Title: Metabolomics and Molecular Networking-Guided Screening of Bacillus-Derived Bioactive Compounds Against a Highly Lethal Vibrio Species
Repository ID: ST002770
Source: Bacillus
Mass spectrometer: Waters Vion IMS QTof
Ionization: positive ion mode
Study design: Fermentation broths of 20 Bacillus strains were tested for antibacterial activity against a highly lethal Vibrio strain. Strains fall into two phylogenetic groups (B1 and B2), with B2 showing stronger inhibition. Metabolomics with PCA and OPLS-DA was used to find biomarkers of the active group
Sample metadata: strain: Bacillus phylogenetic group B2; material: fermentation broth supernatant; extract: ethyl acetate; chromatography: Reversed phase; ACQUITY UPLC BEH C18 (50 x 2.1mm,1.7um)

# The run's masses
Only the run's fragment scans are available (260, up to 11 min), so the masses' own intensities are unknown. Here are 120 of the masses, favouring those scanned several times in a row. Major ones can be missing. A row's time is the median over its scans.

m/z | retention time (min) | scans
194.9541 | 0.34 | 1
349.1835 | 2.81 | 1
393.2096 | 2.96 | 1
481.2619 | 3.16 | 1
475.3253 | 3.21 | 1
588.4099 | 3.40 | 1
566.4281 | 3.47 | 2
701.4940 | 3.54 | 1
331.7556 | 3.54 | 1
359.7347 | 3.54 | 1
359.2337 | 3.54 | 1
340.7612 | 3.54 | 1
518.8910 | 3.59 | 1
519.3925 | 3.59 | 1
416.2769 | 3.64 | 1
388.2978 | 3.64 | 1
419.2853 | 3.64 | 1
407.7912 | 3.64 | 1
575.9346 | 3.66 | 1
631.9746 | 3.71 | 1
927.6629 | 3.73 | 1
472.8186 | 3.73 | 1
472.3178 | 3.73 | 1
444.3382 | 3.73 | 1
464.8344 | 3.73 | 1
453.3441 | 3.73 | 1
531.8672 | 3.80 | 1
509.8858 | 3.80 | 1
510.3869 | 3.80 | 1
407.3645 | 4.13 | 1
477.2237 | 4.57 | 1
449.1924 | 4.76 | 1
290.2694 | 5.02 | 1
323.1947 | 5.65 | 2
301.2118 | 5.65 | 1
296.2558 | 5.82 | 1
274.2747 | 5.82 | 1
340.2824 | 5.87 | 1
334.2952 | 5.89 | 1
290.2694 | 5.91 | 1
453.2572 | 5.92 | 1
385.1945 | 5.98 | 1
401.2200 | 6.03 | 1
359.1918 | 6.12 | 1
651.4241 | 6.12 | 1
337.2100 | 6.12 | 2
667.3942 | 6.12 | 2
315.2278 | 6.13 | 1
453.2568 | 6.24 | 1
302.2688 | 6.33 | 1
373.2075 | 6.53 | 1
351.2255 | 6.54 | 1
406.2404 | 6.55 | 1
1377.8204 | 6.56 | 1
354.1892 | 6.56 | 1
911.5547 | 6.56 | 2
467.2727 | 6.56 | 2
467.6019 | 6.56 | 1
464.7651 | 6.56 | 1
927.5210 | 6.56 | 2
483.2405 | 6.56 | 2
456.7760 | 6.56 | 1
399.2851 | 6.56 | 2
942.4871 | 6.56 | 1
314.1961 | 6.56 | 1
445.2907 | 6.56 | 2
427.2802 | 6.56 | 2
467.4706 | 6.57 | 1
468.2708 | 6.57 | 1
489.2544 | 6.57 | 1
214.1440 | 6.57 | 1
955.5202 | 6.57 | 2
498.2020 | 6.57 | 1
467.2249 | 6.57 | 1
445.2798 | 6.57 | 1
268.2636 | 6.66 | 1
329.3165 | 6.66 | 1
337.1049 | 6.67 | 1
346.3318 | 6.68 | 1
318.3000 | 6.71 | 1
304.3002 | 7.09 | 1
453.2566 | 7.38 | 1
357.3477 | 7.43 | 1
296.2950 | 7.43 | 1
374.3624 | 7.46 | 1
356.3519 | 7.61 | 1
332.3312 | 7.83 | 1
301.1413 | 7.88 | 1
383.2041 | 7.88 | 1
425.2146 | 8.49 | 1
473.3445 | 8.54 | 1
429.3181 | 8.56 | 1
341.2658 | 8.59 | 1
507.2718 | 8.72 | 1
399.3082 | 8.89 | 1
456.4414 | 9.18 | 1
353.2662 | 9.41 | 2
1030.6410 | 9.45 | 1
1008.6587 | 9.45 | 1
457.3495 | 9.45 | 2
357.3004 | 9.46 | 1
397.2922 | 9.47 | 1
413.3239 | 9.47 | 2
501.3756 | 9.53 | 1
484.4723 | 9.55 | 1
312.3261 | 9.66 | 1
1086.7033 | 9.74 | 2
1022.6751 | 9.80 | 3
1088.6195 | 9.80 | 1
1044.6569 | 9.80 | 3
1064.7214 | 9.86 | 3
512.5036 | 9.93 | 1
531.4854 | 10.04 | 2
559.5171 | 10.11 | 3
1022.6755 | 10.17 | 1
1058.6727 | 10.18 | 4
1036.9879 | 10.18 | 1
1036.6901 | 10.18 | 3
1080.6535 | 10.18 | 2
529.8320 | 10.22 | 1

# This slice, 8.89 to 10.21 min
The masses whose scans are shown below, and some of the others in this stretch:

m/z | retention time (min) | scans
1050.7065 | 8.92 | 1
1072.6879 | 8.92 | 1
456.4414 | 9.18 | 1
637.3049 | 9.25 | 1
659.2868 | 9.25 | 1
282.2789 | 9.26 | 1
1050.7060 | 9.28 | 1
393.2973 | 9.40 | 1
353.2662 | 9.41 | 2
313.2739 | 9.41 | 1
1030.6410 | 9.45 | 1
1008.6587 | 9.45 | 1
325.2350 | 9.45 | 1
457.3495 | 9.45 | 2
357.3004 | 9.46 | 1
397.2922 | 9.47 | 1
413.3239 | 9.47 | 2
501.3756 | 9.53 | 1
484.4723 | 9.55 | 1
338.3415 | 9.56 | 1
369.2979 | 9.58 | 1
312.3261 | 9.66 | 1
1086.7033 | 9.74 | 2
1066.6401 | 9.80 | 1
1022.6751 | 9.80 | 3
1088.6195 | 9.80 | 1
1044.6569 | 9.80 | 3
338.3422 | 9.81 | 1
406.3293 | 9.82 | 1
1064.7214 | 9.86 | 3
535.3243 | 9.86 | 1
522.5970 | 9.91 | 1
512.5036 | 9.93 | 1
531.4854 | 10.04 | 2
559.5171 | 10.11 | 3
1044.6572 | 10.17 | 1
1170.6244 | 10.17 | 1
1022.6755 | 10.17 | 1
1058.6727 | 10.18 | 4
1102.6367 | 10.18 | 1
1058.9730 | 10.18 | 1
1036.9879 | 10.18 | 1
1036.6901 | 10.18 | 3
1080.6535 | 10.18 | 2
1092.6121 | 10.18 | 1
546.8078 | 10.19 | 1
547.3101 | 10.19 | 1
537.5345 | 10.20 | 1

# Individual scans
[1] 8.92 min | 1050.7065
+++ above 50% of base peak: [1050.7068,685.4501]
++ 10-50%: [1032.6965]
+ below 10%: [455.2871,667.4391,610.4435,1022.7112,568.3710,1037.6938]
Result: Ion formula C54H96N7O13+; adduct and structure open. (p = 0.99).
Annotated peaks:
  1050.7068 = C54H96N7O13+ precursor
  1032.6965 = C54H94N7O12+ (H2O lost)
  1022.7112 = C53H96N7O12+ (CO lost)

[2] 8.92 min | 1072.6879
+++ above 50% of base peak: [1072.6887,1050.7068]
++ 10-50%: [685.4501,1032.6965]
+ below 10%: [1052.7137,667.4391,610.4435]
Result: Ion formula C54H95N7NaO13+; adduct and structure open. Another ion of the same compound would help confirm this.

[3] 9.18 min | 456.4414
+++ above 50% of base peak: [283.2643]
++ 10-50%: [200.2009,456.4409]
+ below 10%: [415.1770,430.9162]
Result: Best ion formula, uncertain: C28H58NO3+. (p = 0.87).
Annotated peaks:
  456.4409 = C28H58NO3+ precursor
  283.2643 = C18H35O2+
  200.2009 = C12H26NO+

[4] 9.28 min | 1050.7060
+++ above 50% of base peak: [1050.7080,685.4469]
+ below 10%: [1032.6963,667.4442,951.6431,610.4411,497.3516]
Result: [M+H]+ of C54H95N7O13; a weak lead is CCC(C)CCCCCCCCCC1CC(=O)NC(CC(=O)O)C(=O)NC(CC(C)C)C(=O)NC(CC(C)C)C(=O)NC(C(C)C)C(=O)NC(CCC(=O)O)C(=O)NC(CC(C)C)C(=O)NC(CC(C)C)C(=O)O1 or something close to it. (p = 0.51).
Annotated peaks:
  1050.7080 = C54H96N7O13+ precursor
  1032.6963 = C54H94N7O12+ (H2O lost)
  951.6431 = C49H87N6O12+ (C5H9NO lost)

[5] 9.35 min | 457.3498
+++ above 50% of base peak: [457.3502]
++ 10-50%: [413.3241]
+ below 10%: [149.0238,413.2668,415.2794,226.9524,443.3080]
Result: Ion formula C24H50NaO6+; adduct and structure open. A better scan would help confirm this. (p = 0.92).
Possible structures for C24H50O6 [M+Na]+ (probability):
  0.32 CCCCCCCCCCCCCCOCCOCCOCCOCCOCCO
  0.03 CCCCCCCCCCCCOCC(C)OCC(C)OCCOCCOCCO
  0.65 not listed

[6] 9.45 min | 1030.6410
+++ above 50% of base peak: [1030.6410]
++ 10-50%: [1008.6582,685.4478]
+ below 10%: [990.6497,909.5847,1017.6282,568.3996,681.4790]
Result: Best ion formula, uncertain: C51H89N7NaO13+. Another ion of the same compound would help confirm this.

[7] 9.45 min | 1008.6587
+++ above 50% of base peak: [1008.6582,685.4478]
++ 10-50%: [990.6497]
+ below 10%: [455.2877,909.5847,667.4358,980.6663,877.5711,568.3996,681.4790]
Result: Likely formula C51H89N7O13 ([M+H]+, ion C51H90N7O13+). A better scan would help confirm this. (p = 0.73).
Possible structures for C51H89N7O13 [M+H]+ (probability):
  0.28 Surfactin A, CC(C)CCCCCCCC1CC(=O)NC(CCC(=O)O)C(=O)NC(CC(C)C)C(=O)NC(CC(C)C)C(=O)NC(C(C)C)C(=O)NC(CC(=O)O)C(=O)NC(CC(C)C)C(=O)NC(CC(C)C)C(=O)O1
  0.13 CCC(C)CCCCCCC1CC(=O)NC(CCC(=O)O)C(=O)NC(CC(C)C)C(=O)NC(CC(C)C)C(=O)NC(C(C)C)C(=O)NC(CC(=O)O)C(=O)NC(CC(C)C)C(=O)NC(CC(C)C)C(=O)O1
  0.04 APD I component b, CCCCCCCCCCC1CC(O)=NC(CCC(=O)O)C(O)=NC(CC(C)C)C(O)=NC(CC(C)C)C(O)=NC(C(C)C)C(O)=NC(CC(=O)O)C(O)=NC(CC(C)C)C(O)=NC(CC(C)C)C(=O)O1
  0.55 not listed
Annotated peaks:
  1008.6582 = C51H90N7O13+ precursor
  990.6497 = C51H88N7O12+ (H2O lost)
  980.6663 = C50H90N7O12+ (CO lost)

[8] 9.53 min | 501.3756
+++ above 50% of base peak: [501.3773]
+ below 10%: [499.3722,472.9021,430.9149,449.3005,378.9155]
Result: Best ion formula, uncertain: C26H54NaO7+. A better scan would help confirm this.

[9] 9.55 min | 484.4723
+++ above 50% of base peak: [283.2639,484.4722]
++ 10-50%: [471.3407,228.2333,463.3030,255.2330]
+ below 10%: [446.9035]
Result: Ion formula C30H62NO3+; adduct and structure open. A better scan would help confirm this. (p = 0.91).
Annotated peaks:
  484.4722 = C30H62NO3+ precursor
  283.2639 = C18H35O2+
  255.2330 = C16H31O2+
  228.2333 = C14H30NO+

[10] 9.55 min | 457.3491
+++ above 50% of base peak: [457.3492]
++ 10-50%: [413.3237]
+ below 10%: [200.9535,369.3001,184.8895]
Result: [M+Na]+ of C24H50O6; a weak lead is CCCCCCCCCCCCCCOCCOCCOCCOCCOCCO or something close to it. (p = 0.52).
Annotated peaks:
  457.3492 = C24H50NaO6+ precursor
  413.3237 = C22H46NaO5+ (C2H4O lost)
  369.3001 = C22H41O4+

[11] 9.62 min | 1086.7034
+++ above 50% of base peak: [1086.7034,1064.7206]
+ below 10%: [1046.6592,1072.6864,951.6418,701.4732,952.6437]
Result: Best ion formula, uncertain: C55H97N7NaO13+. Another ion of the same compound would help confirm this.

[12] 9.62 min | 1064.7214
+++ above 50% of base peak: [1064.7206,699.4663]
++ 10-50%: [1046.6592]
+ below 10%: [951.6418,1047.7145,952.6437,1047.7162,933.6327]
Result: Likely formula C55H97N7O13 ([M+H]+, ion C55H98N7O13+). (p = 0.74).
Possible structures for C55H97N7O13 [M+H]+ (probability):
  0.38 CCC(C)C1NC(=O)C(CC(C)C)NC(=O)C(CC(=O)O)NC(=O)C(CC(C)C)NC(=O)C(CC(C)C)NC(=O)C(CC(C)C)NC(=O)C(CCC(=O)O)NC(=O)CC(CCCCCCCCCCC(C)C)OC1=O
  0.08 Pumilacidin D, CC(C)CCCCCCCCCCCC1CC(O)=NC(CCC(=O)O)C(O)=NC(CC(C)C)C(O)=NC(CC(C)C)C(O)=NC(CC(C)C)C(O)=NC(CC(=O)O)C(O)=NC(CC(C)C)C(O)=NC(C(C)C)C(=O)O1
  0.03 Daitocidin B2, CCCCCCCCCCCCCC1CC(O)=NC(CCC(=O)O)C(O)=NC(CC(C)C)C(O)=NC(CC(C)C)C(O)=NC(CC(C)C)C(O)=NC(CC(=O)O)C(O)=NC(CC(C)C)C(O)=NC(C(C)CC)C(=O)O1
  0.03 COC(=O)CCC1NC(=O)CC(CCCCCCCCCC(C)C)OC(=O)C(CC(C)C)NC(=O)C(CC(C)C)NC(=O)C(CC(=O)OC)NC(=O)C(C(C)C)NC(=O)C(CC(C)C)NC(=O)C(CC(C)C)NC1=O
  0.48 not listed
Annotated peaks:
  1064.7206 = C55H98N7O13+ precursor
  1047.7145 = C55H97N7O12+•

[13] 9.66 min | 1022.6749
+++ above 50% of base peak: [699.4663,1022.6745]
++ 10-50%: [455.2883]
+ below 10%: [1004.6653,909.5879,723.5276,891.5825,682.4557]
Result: Likely Surfactin B, CC(C)CCCCCCCCC1CC(=O)NC(CCC(=O)O)C(=O)NC(CC(C)C)C(=O)NC(CC(C)C)C(=O)NC(C(C)C)C(=O)NC(CC(=O)O)C(=O)NC(CC(C)C)C(=O)NC(CC(C)C)C(=O)O1 or a close isomer (C52H91N7O13, [M+H]+). (p = 0.74).
Annotated peaks:
  1022.6745 = C52H92N7O13+ precursor
  1004.6653 = C52H90N7O12+ (H2O lost)
  909.5879 = C46H81N6O12+

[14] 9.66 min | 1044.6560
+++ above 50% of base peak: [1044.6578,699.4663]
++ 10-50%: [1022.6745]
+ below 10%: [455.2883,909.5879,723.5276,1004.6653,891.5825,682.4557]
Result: Appears at about the same time as scan 13, and the two masses fit one molecule, C52H91N7O13, as [M+H]+ there and [M+Na]+ here. Likely Surfactin B, CC(C)CCCCCCCCC1CC(=O)NC(CCC(=O)O)C(=O)NC(CC(C)C)C(=O)NC(CC(C)C)C(=O)NC(C(C)C)C(=O)NC(CC(=O)O)C(=O)NC(CC(C)C)C(=O)NC(CC(C)C)C(=O)O1 or a close isomer (C52H91N7O13, [M+Na]+). A better scan would help confirm this. (p = 0.74)

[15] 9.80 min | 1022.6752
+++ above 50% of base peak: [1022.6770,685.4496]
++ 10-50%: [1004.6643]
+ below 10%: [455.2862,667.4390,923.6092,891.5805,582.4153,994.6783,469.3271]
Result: [M+H]+ of C52H91N7O13. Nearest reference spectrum Surfactin B, CC(C)CCCCCCCCC1CC(=O)NC(CCC(=O)O)C(=O)NC(CC(C)C)C(=O)NC(CC(C)C)C(=O)NC(C(C)C)C(=O)NC(CC(=O)O)C(=O)NC(CC(C)C)C(=O)NC(CC(C)C)C(=O)O1; the fit is partial, so an isomer is as likely. Chain, branch and double-bond positions are not determined.
Annotated peaks:
  1022.6770 = C52H92N7O13+ precursor
  1004.6643 = C52H90N7O12+ (H2O lost)
  994.6783 = C51H92N7O12+ (CO lost)

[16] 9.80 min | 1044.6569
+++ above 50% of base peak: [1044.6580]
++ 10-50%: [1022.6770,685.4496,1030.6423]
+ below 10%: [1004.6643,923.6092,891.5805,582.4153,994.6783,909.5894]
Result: Appears at about the same time as scan 13, and the two masses fit one molecule, C52H91N7O13, as [M+H]+ there and [M+Na]+ here. That would make the ion C52H91N7NaO13+.
Annotated peaks:
  1044.6580 = C52H91N7NaO13+ precursor
  1030.6423 = C51H89N7NaO13+ (CH2 lost)

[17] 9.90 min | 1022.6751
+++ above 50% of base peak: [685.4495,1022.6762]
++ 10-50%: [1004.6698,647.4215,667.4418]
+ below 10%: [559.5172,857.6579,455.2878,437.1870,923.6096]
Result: Likely Surfactin B, CC(C)CCCCCCCCC1CC(=O)NC(CCC(=O)O)C(=O)NC(CC(C)C)C(=O)NC(CC(C)C)C(=O)NC(C(C)C)C(=O)NC(CC(=O)O)C(=O)NC(CC(C)C)C(=O)NC(CC(C)C)C(=O)O1 or a close isomer (C52H91N7O13, [M+H]+). (p = 0.81).
Annotated peaks:
  1022.6762 = C52H92N7O13+ precursor
  1004.6698 = C52H90N7O12+ (H2O lost)

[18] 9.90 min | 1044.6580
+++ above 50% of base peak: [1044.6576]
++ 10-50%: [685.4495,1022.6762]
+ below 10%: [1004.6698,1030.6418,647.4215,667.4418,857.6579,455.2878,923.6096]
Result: This mass peaks at the same time as that of scan 13, and together they fit one molecule, C52H91N7O13, as [M+H]+ there and [M+Na]+ here. Likely Surfactin B, CC(C)CCCCCCCCC1CC(=O)NC(CCC(=O)O)C(=O)NC(CC(C)C)C(=O)NC(CC(C)C)C(=O)NC(C(C)C)C(=O)NC(CC(=O)O)C(=O)NC(CC(C)C)C(=O)NC(CC(C)C)C(=O)O1 or a close isomer (C52H91N7O13, [M+Na]+). (p = 0.77).
Annotated peaks:
  1044.6576 = C52H91N7NaO13+ precursor
  1030.6418 = C51H89N7NaO13+ (CH2 lost)
  1004.6698 = C52H90N7O12+ (HNaO lost)

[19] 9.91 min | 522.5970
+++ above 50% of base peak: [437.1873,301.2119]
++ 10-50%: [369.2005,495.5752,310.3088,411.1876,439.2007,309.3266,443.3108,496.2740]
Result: Best ion formula, uncertain: C36H76N+. Much of the strong signal is not assigned to this ion.

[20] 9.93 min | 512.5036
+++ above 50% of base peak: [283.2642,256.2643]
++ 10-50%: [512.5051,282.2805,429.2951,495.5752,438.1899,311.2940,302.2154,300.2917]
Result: Best ion formula, uncertain: C32H66NO3+. (p = 0.87).
Annotated peaks:
  512.5051 = C32H66NO3+ precursor
  311.2940 = C20H39O2+
  283.2642 = C18H35O2+
  282.2805 = C18H36NO+
  256.2643 = C16H34NO+

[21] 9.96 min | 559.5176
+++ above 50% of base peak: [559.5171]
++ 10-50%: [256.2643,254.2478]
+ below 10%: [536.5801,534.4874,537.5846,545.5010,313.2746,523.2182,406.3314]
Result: Best ion formula, uncertain: C34H68N2NaO2+. Another ion of the same compound would help confirm this. (p = 0.69).
Annotated peaks:
  559.5171 = C34H68N2NaO2+ precursor
  545.5010 = C33H66N2NaO2+ (CH2 lost)
  256.2643 = C16H34NO+
  254.2478 = C16H32NO+

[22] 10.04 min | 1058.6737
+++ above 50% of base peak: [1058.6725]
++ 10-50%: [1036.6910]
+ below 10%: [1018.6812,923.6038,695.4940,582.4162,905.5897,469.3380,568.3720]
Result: Best ion formula, uncertain: C53H93N7NaO13+.

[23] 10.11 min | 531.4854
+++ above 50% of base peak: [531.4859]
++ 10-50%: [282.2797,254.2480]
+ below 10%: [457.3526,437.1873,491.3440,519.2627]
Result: Tentative formulas, best first: C34H63N2O2+, score 0.22.

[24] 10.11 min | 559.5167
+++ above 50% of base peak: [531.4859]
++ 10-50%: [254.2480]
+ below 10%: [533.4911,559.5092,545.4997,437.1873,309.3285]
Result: Precursor loses C2H4 to 531.4859. Tentative formulas, best first: C36H67N2O2+, score 0.18.

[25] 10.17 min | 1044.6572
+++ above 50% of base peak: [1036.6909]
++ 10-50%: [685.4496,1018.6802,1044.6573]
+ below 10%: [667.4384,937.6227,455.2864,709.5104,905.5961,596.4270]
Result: Best ion formula, uncertain: C52H91N7NaO13+. Much of the strong signal is not assigned to this ion.

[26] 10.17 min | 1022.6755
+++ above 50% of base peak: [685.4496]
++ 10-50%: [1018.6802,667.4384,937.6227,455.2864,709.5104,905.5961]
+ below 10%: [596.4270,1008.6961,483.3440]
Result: Likely Surfactin B, CC(C)CCCCCCCCC1CC(=O)NC(CCC(=O)O)C(=O)NC(CC(C)C)C(=O)NC(CC(C)C)C(=O)NC(C(C)C)C(=O)NC(CC(=O)O)C(=O)NC(CC(C)C)C(=O)NC(CC(C)C)C(=O)O1 or a close isomer (C52H91N7O13, [M+H]+). (p = 0.87).
Annotated peaks:
  937.6227 = C48H85N6O12+ (C4H7NO lost)

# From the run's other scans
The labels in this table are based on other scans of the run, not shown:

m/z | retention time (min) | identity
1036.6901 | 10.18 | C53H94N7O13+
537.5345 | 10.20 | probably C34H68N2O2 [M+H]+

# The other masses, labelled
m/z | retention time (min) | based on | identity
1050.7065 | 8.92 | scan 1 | C54H96N7O13+
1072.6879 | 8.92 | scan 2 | probably C54H95N7NaO13+
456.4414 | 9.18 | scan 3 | tentatively C28H58NO3+
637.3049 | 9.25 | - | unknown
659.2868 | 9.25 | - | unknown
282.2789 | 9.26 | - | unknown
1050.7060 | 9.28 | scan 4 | tentatively CCC(C)CCCCCCCCCC1CC(=O)NC(CC(=O)O)C(=O)NC(CC(C)C)C(=O)NC(CC(C)C)C(=O)NC(C(C)C)C(=O)NC(CCC(=O)O)C(=O)NC(CC(C)C)C(=O)NC(CC(C)C)C(=O)O1 or an isomer, C54H95N7O13 [M+H]+
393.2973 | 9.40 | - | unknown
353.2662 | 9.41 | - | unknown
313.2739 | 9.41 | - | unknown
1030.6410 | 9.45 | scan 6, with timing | probably [M+Na]+ of the molecule that gives 1008.6587 (C51H89N7O13)
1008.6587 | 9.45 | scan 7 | probably C51H89N7O13 [M+H]+
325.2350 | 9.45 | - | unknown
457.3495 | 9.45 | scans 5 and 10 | tentatively CCCCCCCCCCCCCCOCCOCCOCCOCCOCCO or an isomer, C24H50O6 [M+Na]+, usually a lab contaminant
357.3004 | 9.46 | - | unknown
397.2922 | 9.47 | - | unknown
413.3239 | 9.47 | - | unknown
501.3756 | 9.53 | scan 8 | tentatively C26H54NaO7+
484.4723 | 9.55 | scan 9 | probably C30H62NO3+
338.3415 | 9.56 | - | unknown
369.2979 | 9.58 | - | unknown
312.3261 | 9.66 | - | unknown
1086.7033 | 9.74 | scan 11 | tentatively C55H97N7NaO13+
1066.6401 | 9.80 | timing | probably [M+2Na-H]+ of the molecule that gives 1022.6751 (likely Surfactin B or an isomer)
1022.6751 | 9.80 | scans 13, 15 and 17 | likely Surfactin B or an isomer, C52H91N7O13 [M+H]+
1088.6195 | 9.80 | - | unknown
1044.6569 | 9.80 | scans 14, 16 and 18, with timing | probably [M+Na]+ of the molecule that gives 1022.6751 (likely Surfactin B or an isomer)
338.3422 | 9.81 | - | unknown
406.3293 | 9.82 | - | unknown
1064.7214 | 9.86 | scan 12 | probably C55H97N7O13 [M+H]+
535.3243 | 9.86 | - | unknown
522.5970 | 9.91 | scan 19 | tentatively C36H76N+ (the spectrum may be mixed)
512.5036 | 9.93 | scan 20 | tentatively C32H66NO3+
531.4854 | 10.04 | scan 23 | unknown
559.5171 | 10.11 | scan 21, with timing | probably [M+Na]+ of the molecule that gives 537.5345 (C34H68N2O2)
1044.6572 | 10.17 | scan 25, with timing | probably [M+Na]+ of the molecule that gives 1022.6755 (likely Surfactin B or an isomer)
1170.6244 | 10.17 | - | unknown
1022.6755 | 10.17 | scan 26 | likely Surfactin B or an isomer, C52H91N7O13 [M+H]+
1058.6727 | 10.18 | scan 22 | tentatively C53H93N7NaO13+
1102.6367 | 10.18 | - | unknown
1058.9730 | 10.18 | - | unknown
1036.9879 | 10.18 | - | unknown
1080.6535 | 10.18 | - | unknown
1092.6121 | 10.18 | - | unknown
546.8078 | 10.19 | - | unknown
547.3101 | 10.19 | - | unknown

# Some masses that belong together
- At 9.45 min, 2 masses probably come from one molecule, C51H89N7O13: 1008.6587 [M+H]+ and 1030.6410 [M+Na]+.
- At 9.80 min, 3 masses probably come from one molecule, likely Surfactin B or an isomer (C52H91N7O13): 1022.6751 [M+H]+, 1044.6569 [M+Na]+ and 1066.6401 [M+2Na-H]+.
- At 10.17 min, 2 masses probably come from one molecule, likely Surfactin B or an isomer (C52H91N7O13): 1022.6755 [M+H]+ and 1044.6572 [M+Na]+.
- At 10.20 min, 2 masses probably come from one molecule, C34H68N2O2: 537.5345 [M+H]+ and 559.5171 [M+Na]+.